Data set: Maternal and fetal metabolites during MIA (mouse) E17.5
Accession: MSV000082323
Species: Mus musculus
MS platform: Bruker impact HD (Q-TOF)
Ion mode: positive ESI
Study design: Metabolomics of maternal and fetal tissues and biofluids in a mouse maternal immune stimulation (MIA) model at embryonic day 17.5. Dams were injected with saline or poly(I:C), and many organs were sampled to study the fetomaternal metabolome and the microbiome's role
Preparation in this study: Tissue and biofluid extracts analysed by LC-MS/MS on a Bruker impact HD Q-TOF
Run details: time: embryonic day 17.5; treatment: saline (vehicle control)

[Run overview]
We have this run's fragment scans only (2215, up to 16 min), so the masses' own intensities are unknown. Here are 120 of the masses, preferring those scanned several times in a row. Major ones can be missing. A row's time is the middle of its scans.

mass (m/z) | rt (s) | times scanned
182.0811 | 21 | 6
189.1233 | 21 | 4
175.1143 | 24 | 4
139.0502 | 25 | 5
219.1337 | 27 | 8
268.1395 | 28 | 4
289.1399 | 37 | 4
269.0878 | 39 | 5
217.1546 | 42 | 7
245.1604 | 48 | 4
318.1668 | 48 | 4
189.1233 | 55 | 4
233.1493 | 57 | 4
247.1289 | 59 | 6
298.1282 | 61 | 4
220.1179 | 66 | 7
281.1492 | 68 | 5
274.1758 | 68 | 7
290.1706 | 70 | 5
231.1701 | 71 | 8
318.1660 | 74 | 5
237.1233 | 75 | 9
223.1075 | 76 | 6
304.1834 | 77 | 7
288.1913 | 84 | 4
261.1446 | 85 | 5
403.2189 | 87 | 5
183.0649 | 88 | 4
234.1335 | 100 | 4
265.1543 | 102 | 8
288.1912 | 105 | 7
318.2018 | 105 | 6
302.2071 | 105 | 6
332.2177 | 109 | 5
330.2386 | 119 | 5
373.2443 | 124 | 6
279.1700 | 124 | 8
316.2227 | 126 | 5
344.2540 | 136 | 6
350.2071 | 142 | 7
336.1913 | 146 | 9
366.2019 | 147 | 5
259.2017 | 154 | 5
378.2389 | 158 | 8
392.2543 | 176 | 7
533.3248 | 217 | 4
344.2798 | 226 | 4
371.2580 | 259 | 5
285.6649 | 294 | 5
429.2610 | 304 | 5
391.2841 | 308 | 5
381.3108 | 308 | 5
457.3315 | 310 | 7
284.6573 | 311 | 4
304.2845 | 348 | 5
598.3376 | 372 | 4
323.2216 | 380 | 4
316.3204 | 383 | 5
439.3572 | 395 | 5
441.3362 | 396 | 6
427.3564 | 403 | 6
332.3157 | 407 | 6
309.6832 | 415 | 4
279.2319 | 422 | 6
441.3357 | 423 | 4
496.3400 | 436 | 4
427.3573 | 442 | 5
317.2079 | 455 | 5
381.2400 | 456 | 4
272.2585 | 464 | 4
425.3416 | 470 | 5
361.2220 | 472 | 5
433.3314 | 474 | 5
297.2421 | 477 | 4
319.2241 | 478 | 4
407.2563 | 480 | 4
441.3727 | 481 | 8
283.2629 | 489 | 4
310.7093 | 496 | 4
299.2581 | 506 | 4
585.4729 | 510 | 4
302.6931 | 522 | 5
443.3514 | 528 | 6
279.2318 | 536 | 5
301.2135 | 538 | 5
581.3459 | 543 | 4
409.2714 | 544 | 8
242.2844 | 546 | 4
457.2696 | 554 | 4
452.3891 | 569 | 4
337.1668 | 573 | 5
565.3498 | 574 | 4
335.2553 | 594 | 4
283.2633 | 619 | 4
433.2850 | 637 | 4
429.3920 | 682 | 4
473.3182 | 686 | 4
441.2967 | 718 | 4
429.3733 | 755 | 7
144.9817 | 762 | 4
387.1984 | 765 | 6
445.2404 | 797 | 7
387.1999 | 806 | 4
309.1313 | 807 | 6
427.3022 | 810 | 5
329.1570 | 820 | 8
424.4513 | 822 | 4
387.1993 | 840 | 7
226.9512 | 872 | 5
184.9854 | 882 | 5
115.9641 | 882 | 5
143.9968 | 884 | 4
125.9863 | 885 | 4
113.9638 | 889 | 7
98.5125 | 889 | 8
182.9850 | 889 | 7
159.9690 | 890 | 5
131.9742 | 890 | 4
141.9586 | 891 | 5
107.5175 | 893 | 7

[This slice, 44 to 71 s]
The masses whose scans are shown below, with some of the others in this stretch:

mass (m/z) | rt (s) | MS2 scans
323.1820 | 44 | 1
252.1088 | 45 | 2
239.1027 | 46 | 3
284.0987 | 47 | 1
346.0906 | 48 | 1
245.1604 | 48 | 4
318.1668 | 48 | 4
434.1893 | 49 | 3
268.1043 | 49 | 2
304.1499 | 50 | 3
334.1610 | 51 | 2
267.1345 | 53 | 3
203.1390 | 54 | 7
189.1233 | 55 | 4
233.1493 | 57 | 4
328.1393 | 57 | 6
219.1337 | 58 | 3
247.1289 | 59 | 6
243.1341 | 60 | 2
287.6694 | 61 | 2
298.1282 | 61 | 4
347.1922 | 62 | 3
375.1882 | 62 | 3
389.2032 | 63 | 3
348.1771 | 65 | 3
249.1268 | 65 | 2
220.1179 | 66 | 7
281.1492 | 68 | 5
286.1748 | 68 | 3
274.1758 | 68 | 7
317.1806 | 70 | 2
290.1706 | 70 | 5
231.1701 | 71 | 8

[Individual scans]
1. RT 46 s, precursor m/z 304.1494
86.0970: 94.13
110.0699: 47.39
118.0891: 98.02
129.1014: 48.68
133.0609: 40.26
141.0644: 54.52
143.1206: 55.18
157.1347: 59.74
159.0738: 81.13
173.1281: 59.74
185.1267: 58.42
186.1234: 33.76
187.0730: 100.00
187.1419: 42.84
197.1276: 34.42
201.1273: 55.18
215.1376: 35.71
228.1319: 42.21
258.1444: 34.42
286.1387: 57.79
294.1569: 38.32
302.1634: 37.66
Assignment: Mass differences fit H2O to 286.1387, CH2O2 to 258.1444. Fragments with one fitting formula: 86.0970 C5H12N+. Often a marker: 86.0970 (leucine or isoleucine immonium); isomers are possible.

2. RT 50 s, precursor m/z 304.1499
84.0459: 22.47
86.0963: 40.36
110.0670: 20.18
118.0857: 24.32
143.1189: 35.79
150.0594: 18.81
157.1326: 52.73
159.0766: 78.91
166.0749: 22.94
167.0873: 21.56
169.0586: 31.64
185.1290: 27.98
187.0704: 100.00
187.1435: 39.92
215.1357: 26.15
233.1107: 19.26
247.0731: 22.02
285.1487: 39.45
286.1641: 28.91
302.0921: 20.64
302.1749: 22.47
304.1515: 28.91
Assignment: Fragments with one fitting formula: 159.0766 C6H11N2O3+, 118.0857 C5H12NO2+, 86.0963 C5H12N+. Often a marker: 86.0963 (leucine or isoleucine immonium); isomers are possible.

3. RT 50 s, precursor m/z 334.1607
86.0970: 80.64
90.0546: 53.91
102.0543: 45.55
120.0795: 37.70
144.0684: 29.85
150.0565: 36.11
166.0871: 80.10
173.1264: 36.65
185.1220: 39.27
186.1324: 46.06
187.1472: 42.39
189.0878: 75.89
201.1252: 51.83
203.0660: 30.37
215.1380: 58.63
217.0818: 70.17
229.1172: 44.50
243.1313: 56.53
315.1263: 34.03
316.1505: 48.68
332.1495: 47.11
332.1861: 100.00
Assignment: Mass differences fit H2O to 316.1505. Fragments with one fitting formula: 102.0543 C4H8NO2+, 90.0546 C3H8NO2+, 86.0970 C5H12N+. Often a marker: 86.0970 (leucine or isoleucine immonium); isomers are possible.

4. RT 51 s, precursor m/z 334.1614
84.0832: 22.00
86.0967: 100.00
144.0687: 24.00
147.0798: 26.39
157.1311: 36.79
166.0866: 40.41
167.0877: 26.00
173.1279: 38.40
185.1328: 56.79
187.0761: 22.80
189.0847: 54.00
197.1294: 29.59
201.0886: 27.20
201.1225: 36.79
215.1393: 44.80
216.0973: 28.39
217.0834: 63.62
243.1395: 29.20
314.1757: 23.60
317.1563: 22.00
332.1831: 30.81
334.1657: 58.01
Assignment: Fragments with one fitting formula: 166.0866 C9H12NO2+, 86.0967 C5H12N+. Often a marker: 86.0967 (leucine or isoleucine immonium); isomers are possible.

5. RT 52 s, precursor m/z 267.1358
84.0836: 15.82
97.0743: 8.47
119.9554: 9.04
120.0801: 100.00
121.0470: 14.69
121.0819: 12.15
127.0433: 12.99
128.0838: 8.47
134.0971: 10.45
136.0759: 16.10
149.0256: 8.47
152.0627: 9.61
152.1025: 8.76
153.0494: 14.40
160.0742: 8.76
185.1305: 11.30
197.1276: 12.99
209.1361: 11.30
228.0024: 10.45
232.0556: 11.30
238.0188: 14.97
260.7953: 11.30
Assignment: Fragments with one fitting formula: 136.0759 C8H10NO+, 120.0801 C8H10N+. Often a marker: 136.0759 (tyrosine immonium), 120.0801 (phenylalanine immonium); isomers are possible.

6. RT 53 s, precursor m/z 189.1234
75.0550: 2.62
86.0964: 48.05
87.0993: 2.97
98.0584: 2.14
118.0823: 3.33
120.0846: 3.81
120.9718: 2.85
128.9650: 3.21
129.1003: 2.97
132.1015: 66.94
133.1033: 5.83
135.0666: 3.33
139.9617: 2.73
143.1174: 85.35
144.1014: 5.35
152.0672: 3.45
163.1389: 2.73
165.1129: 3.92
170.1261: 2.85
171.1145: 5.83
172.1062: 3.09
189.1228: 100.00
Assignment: C8H17N2O3+; most likely C8H16N2O3 as [M+H]+. No structure assigned. Likely class: Carboxylic acids and derivatives.
Structure candidates for C8H16N2O3 [M+H]+, most likely first: 7% Gly-Ile, CCC(C)C(NC(=O)CN)C(=O)O; 7% Gly-Leu, CC(C)CC(NC(=O)CN)C(=O)O; 86% not listed
Fragment ions: 86.0964 = C5H12N+ (C3H5NO3 lost); 132.1015 = C6H14NO2+ (C2H3NO lost); 143.1174 = C7H15N2O+ (CH2O2 lost); 144.1014 = C7H14NO2+ (CH3NO lost); 189.1228 = C8H17N2O3+ (precursor)

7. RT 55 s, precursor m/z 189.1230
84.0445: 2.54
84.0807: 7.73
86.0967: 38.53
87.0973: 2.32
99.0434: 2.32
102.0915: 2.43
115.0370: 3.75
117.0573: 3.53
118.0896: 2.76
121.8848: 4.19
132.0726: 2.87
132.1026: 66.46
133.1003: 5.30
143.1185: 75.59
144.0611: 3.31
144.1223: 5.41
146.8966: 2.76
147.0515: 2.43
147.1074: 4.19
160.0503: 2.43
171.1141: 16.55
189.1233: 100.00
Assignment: C8H17N2O3+; most likely C8H16N2O3 as [M+H]+. No structure assigned.
Structure candidates for C8H16N2O3 [M+H]+, most likely first: 17% Gly-Ile, CCC(C)C(NC(=O)CN)C(=O)O; 83% not listed
Fragment ions: 84.0807 = C5H10N+ (C3H7NO3 lost); 86.0967 = C5H12N+ (C3H5NO3 lost); 132.1026 = C6H14NO2+ (C2H3NO lost); 143.1185 = C7H15N2O+ (CH2O2 lost); 189.1233 = C8H17N2O3+ (precursor)

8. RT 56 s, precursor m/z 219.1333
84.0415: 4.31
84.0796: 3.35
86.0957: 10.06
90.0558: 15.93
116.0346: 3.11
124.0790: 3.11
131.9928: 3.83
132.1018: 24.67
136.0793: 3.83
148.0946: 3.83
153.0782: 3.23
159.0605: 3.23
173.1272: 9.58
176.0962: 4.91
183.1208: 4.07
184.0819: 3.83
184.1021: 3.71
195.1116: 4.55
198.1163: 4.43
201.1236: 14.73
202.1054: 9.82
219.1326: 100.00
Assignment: C9H19N2O4+; most likely C9H18N2O4 as [M+H]+. No structure assigned.

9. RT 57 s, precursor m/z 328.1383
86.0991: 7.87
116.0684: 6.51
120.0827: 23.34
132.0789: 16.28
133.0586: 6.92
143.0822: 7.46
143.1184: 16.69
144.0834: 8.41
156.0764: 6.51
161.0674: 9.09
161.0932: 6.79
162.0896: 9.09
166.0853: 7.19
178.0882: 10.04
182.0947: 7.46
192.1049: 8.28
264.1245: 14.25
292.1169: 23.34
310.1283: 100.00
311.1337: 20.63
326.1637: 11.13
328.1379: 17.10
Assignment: The ion is C15H22NO7+.
Fragment ions: 166.0853 = C9H12NO2+ (C6H10O5 lost); 292.1169 = C15H18NO5+ (2 H2O lost); 310.1283 = C15H20NO6+ (H2O lost); 328.1379 = C15H22NO7+ (precursor)

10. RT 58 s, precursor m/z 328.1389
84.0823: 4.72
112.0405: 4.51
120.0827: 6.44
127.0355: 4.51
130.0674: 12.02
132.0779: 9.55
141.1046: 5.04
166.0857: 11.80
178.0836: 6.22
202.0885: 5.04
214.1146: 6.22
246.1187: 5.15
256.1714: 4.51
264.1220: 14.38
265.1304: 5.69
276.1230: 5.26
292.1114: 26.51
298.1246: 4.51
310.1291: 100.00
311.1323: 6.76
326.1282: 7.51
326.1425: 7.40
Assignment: C15H22NO7+; most likely C15H21NO7 as [M+H]+. No structure assigned.
Structure candidates for C15H21NO7 [M+H]+, most likely first: 22% O=CC(NC(Cc1ccccc1)C(=O)O)C(O)C(O)C(O)CO; 78% not listed
Fragment ions: 166.0857 = C9H12NO2+ (C6H10O5 lost); 264.1220 = C14H18NO4+ (CH2O2 + H2O lost); 310.1291 = C15H20NO6+ (H2O lost)

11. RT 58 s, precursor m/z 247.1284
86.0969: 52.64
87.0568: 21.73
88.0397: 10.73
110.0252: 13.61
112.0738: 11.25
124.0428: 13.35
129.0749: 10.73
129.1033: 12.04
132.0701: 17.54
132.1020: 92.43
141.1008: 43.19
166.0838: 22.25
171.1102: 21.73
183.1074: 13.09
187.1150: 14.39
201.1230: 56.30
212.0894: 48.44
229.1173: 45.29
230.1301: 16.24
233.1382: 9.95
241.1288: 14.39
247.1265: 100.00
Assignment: Mass differences fit H2O to 229.1173, CH2O2 to 201.1230. Ranked ion formulas (unconfirmed): C10H19N2O5+ 0.70. If right, neutral C10H18N2O5, [M+H]+. If C10H19N2O5+: assigned ions: 229.1173 C10H17N2O4+, 201.1230 C9H17N2O3+, 132.1020 C6H14NO2+, 88.0397 C3H6NO2+, 86.0969 C5H12N+. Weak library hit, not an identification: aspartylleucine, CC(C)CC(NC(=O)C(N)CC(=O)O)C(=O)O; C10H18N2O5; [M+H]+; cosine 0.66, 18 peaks.

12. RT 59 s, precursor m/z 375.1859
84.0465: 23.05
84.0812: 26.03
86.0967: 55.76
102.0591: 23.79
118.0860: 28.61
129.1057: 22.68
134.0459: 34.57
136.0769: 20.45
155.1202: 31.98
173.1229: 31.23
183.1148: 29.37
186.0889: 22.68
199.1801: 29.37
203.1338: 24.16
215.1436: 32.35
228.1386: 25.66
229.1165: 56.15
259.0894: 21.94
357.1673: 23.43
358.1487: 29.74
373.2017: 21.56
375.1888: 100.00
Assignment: Fragments with one fitting formula: 134.0459 C5H4N5+, 118.0860 C5H12NO2+, 86.0967 C5H12N+, 84.0812 C5H10N+. Often a marker: 86.0967 (leucine or isoleucine immonium), 84.0812 (lysine or pipecolate immonium); isomers are possible.

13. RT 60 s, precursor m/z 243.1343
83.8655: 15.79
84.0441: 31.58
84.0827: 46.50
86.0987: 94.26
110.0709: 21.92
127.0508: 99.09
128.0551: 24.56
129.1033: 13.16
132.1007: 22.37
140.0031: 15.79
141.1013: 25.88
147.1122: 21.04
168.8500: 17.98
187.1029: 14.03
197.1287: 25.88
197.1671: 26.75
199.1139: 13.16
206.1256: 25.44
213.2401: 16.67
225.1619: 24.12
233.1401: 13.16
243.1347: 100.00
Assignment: Ion formula probably C11H19N2O4+.

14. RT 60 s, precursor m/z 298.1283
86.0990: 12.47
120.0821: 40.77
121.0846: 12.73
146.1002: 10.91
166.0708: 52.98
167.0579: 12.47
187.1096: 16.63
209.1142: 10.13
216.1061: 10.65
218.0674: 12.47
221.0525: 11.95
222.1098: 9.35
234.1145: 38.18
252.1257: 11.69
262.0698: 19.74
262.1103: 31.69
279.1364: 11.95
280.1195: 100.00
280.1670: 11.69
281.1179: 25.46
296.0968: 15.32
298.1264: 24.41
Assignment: Ion formula probably C14H20NO6+.

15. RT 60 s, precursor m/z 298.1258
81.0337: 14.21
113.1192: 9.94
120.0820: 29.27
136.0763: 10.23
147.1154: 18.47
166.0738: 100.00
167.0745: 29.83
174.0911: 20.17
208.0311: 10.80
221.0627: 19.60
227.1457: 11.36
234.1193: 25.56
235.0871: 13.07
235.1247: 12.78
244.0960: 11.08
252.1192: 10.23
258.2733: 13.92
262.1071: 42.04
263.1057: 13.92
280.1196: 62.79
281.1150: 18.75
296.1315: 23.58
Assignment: Mass differences fit CH2O2 to 252.1192. Fragments with one fitting formula: 136.0763 C8H10NO+, 81.0337 C5H5O+.

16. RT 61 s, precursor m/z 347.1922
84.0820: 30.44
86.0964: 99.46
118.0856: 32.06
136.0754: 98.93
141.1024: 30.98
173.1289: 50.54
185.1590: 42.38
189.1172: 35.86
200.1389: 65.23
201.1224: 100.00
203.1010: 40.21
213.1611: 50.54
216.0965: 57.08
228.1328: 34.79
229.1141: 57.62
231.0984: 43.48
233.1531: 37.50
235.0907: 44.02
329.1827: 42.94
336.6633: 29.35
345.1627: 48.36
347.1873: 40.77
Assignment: Ion formula probably C14H27N4O6+.
Structure candidates for C14H26N4O6 [M+H]+, most likely first: 14% Asn-Ile-Thr, CCC(C)C(NC(=O)C(N)CC(N)=O)C(=O)NC(C(=O)O)C(C)O; 10% Leu-Asn-Thr, CC(C)CC(N)C(=O)NC(CC(N)=O)C(=O)NC(C(=O)O)C(C)O; 8% Asn-Leu-Thr, CC(C)CC(NC(=O)C(N)CC(N)=O)C(=O)NC(C(=O)O)C(C)O; 7% Ile-Asn-Thr, CCC(C)C(N)C(=O)NC(CC(N)=O)C(=O)NC(C(=O)O)C(C)O; 61% not listed
Fragment ions: 86.0964 = C5H12N+; 118.0856 = C5H12NO2+; 136.0754 = C8H10NO+; 141.1024 = C7H13N2O+; 173.1289 = C8H17N2O2+ (C6H10N2O4 lost); 200.1389 = C9H18N3O2+ (C5H9NO4 lost); 201.1224 = C9H17N2O3+ (C5H10N2O3 lost); 229.1141 = C5H17N4O6+ (C9H10 lost); 231.0984 = C9H15N2O5+ (C5H12N2O lost); 233.1531 = C13H19N3O+•; 329.1827 = C14H25N4O5+ (H2O lost)

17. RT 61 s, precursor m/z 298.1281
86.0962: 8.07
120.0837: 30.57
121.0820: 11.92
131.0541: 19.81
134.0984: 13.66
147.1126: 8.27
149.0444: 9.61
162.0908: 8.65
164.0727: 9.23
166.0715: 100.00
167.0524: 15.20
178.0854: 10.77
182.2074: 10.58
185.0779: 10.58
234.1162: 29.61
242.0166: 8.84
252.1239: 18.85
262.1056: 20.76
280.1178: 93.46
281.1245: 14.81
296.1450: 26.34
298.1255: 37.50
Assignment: The ion is C14H20NO6+.
Fragment ions: 86.0962 = C5H12N+; 149.0444 = C5H9O5+ (C9H11NO lost); 162.0908 = C10H12NO+ (C4H8O5 lost); 166.0715 = C5H12NO5+ (C9H8O lost); 178.0854 = C10H12NO2+ (C4H8O4 lost); 252.1239 = C13H18NO4+ (CH2O2 lost); 280.1178 = C14H18NO5+ (H2O lost); 281.1245 = C14H19NO5+•; 298.1255 = C14H20NO6+ (precursor)

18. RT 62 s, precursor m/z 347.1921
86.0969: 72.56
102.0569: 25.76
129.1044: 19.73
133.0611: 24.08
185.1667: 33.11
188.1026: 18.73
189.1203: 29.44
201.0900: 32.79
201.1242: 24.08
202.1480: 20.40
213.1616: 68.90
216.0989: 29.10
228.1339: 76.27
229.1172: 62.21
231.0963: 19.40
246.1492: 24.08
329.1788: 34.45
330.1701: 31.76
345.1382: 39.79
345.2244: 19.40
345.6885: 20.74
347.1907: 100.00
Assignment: Ion formula probably C14H27N4O6+.

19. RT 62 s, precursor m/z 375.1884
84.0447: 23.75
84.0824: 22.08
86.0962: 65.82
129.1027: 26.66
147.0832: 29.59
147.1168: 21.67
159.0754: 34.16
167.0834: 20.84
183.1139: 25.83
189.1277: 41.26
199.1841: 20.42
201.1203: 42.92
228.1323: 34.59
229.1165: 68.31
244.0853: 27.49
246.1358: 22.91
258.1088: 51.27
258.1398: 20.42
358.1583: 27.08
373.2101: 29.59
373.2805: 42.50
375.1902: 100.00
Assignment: Fragments with one fitting formula: 147.1168 C11H15+, 129.1027 C6H13N2O+, 86.0962 C5H12N+, 84.0447 C4H6NO+. Often a marker: 86.0962 (leucine or isoleucine immonium), 84.0447 (glutamate or glutamine fragment); isomers are possible.

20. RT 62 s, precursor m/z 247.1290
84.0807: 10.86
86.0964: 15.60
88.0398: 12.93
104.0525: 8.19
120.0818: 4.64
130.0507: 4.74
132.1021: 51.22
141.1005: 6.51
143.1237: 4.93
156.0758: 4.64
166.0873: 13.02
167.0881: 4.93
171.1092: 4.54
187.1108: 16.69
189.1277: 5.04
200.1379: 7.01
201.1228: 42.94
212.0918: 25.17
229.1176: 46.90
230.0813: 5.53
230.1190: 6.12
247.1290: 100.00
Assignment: Tentatively aspartylleucine, CC(C)CC(NC(=O)C(N)CC(=O)O)C(=O)O or a related isomer (C10H18N2O5, [M+H]+). Likely class: Carboxylic acids and derivatives.
Fragment ions: 84.0807 = C5H10N+ (C5H9NO5 lost); 86.0964 = C5H12N+ (C5H7NO5 lost); 88.0398 = C3H6NO2+ (C7H13NO3 lost); 130.0507 = C5H8NO3+ (C5H11NO2 lost); 132.1021 = C6H14NO2+ (C4H5NO3 lost); 201.1228 = C9H17N2O3+ (CH2O2 lost); 212.0918 = C10H14NO4+ (H2O + NH3 lost); 229.1176 = C10H17N2O4+ (H2O lost); 247.1290 = C10H19N2O5+ (precursor)

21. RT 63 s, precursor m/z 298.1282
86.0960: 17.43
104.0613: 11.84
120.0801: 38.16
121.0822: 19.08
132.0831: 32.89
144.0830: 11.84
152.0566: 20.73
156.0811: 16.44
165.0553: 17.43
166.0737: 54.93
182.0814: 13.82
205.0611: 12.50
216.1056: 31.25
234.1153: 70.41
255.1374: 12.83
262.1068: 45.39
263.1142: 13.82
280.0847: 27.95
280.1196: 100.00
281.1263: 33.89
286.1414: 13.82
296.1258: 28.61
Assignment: Mass differences fit 2 H2O to 262.1068. Fragments with one fitting formula: 156.0811 C11H10N+, 120.0801 C8H10N+, 86.0960 C5H12N+. Often a marker: 120.0801 (phenylalanine immonium), 86.0960 (leucine or isoleucine immonium); isomers are possible.

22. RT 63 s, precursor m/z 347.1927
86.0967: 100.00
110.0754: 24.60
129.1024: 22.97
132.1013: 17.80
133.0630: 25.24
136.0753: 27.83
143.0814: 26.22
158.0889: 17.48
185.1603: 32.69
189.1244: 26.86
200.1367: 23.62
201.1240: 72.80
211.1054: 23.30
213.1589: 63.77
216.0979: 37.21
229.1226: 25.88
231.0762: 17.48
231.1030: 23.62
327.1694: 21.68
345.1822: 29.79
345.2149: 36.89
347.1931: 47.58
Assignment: Ion formula probably C14H27N4O6+. This scan alone may not settle the call.
Structure candidates for C14H26N4O6 [M+H]+, most likely first: 6% Leu-Asn-Thr, CC(C)CC(N)C(=O)NC(CC(N)=O)C(=O)NC(C(=O)O)C(C)O; 5% Asn-Ile-Thr, CCC(C)C(NC(=O)C(N)CC(N)=O)C(=O)NC(C(=O)O)C(C)O; 4% Ile-Asn-Thr, CCC(C)C(N)C(=O)NC(CC(N)=O)C(=O)NC(C(=O)O)C(C)O; 3% Leu-Thr-Asn, CC(C)CC(N)C(=O)NC(C(=O)NC(CC(N)=O)C(=O)O)C(C)O; 3% Ile-Thr-Asn, CCC(C)C(N)C(=O)NC(C(=O)NC(CC(N)=O)C(=O)O)C(C)O; 79% not listed
Fragment ions: 86.0967 = C5H12N+; 129.1024 = C6H13N2O+; 132.1013 = C6H14NO2+; 133.0630 = C7H7N3+•; 136.0753 = C8H10NO+; 143.0814 = C6H11N2O2+; 201.1240 = C9H17N2O3+ (C5H10N2O3 lost); 213.1589 = C11H21N2O2+ (C3H6N2O4 lost); 216.0979 = C8H14N3O4+ (C6H13NO2 lost); 347.1931 = C14H27N4O6+ (precursor)

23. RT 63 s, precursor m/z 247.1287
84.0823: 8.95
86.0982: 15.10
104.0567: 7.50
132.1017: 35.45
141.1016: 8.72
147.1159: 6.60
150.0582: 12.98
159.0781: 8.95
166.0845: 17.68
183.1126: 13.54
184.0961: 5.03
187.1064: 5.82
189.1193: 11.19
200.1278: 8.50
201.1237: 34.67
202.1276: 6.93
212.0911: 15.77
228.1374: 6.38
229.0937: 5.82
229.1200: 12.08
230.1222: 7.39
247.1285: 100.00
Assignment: C10H19N2O5+; most likely C10H18N2O5 as [M+H]+. No structure assigned.

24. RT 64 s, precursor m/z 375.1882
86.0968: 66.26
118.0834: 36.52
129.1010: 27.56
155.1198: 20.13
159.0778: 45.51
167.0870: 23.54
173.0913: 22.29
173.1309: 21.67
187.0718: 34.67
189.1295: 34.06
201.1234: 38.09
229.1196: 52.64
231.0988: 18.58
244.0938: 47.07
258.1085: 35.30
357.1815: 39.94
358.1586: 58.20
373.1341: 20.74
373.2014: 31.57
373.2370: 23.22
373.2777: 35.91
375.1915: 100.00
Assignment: Fragments with one fitting formula: 173.0913 C7H13N2O3+, 86.0968 C5H12N+. Often a marker: 86.0968 (leucine or isoleucine immonium); isomers are possible.

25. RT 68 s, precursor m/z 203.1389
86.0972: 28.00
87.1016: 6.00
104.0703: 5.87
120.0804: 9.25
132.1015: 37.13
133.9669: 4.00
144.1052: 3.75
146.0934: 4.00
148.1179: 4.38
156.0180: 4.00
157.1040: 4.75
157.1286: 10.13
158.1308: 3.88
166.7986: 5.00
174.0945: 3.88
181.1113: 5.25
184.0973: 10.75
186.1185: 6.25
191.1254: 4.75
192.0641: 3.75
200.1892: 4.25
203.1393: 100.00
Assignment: C9H19N2O3+; most likely C9H18N2O3 as [M+H]+. No structure assigned.

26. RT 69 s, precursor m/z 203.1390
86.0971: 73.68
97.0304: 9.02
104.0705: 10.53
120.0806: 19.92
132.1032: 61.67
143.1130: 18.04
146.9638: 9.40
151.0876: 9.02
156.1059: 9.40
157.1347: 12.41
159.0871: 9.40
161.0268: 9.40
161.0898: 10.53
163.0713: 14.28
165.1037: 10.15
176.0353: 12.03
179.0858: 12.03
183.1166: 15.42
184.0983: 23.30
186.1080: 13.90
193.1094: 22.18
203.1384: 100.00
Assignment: C9H19N2O3+; most likely C9H18N2O3 as [M+H]+. No structure assigned.

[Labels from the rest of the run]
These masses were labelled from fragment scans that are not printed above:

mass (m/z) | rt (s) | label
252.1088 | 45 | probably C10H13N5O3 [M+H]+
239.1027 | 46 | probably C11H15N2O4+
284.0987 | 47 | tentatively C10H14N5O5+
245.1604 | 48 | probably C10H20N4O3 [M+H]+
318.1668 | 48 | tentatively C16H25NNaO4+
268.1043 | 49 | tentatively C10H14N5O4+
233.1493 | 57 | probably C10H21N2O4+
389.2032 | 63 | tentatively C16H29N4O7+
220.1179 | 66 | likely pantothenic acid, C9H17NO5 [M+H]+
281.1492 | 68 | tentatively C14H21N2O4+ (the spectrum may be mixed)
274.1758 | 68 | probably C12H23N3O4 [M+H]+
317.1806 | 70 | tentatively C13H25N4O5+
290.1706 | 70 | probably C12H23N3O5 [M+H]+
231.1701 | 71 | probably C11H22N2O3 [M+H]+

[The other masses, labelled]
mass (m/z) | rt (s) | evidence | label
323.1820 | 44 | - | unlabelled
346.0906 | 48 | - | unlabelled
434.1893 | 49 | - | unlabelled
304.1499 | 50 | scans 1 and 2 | unlabelled
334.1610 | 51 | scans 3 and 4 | unlabelled
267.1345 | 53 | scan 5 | unlabelled
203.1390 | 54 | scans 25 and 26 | probably C9H18N2O3 [M+H]+
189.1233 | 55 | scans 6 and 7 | probably C8H16N2O3 [M+H]+
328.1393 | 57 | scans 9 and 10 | probably C15H21NO7 [M+H]+
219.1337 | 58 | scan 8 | probably C9H18N2O4 [M+H]+
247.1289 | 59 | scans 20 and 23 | tentatively aspartylleucine or an isomer, C10H18N2O5 [M+H]+
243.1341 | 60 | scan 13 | tentatively C11H19N2O4+
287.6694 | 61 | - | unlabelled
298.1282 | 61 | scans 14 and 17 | tentatively C14H20NO6+
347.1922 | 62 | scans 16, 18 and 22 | tentatively C14H27N4O6+
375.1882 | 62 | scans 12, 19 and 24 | unlabelled
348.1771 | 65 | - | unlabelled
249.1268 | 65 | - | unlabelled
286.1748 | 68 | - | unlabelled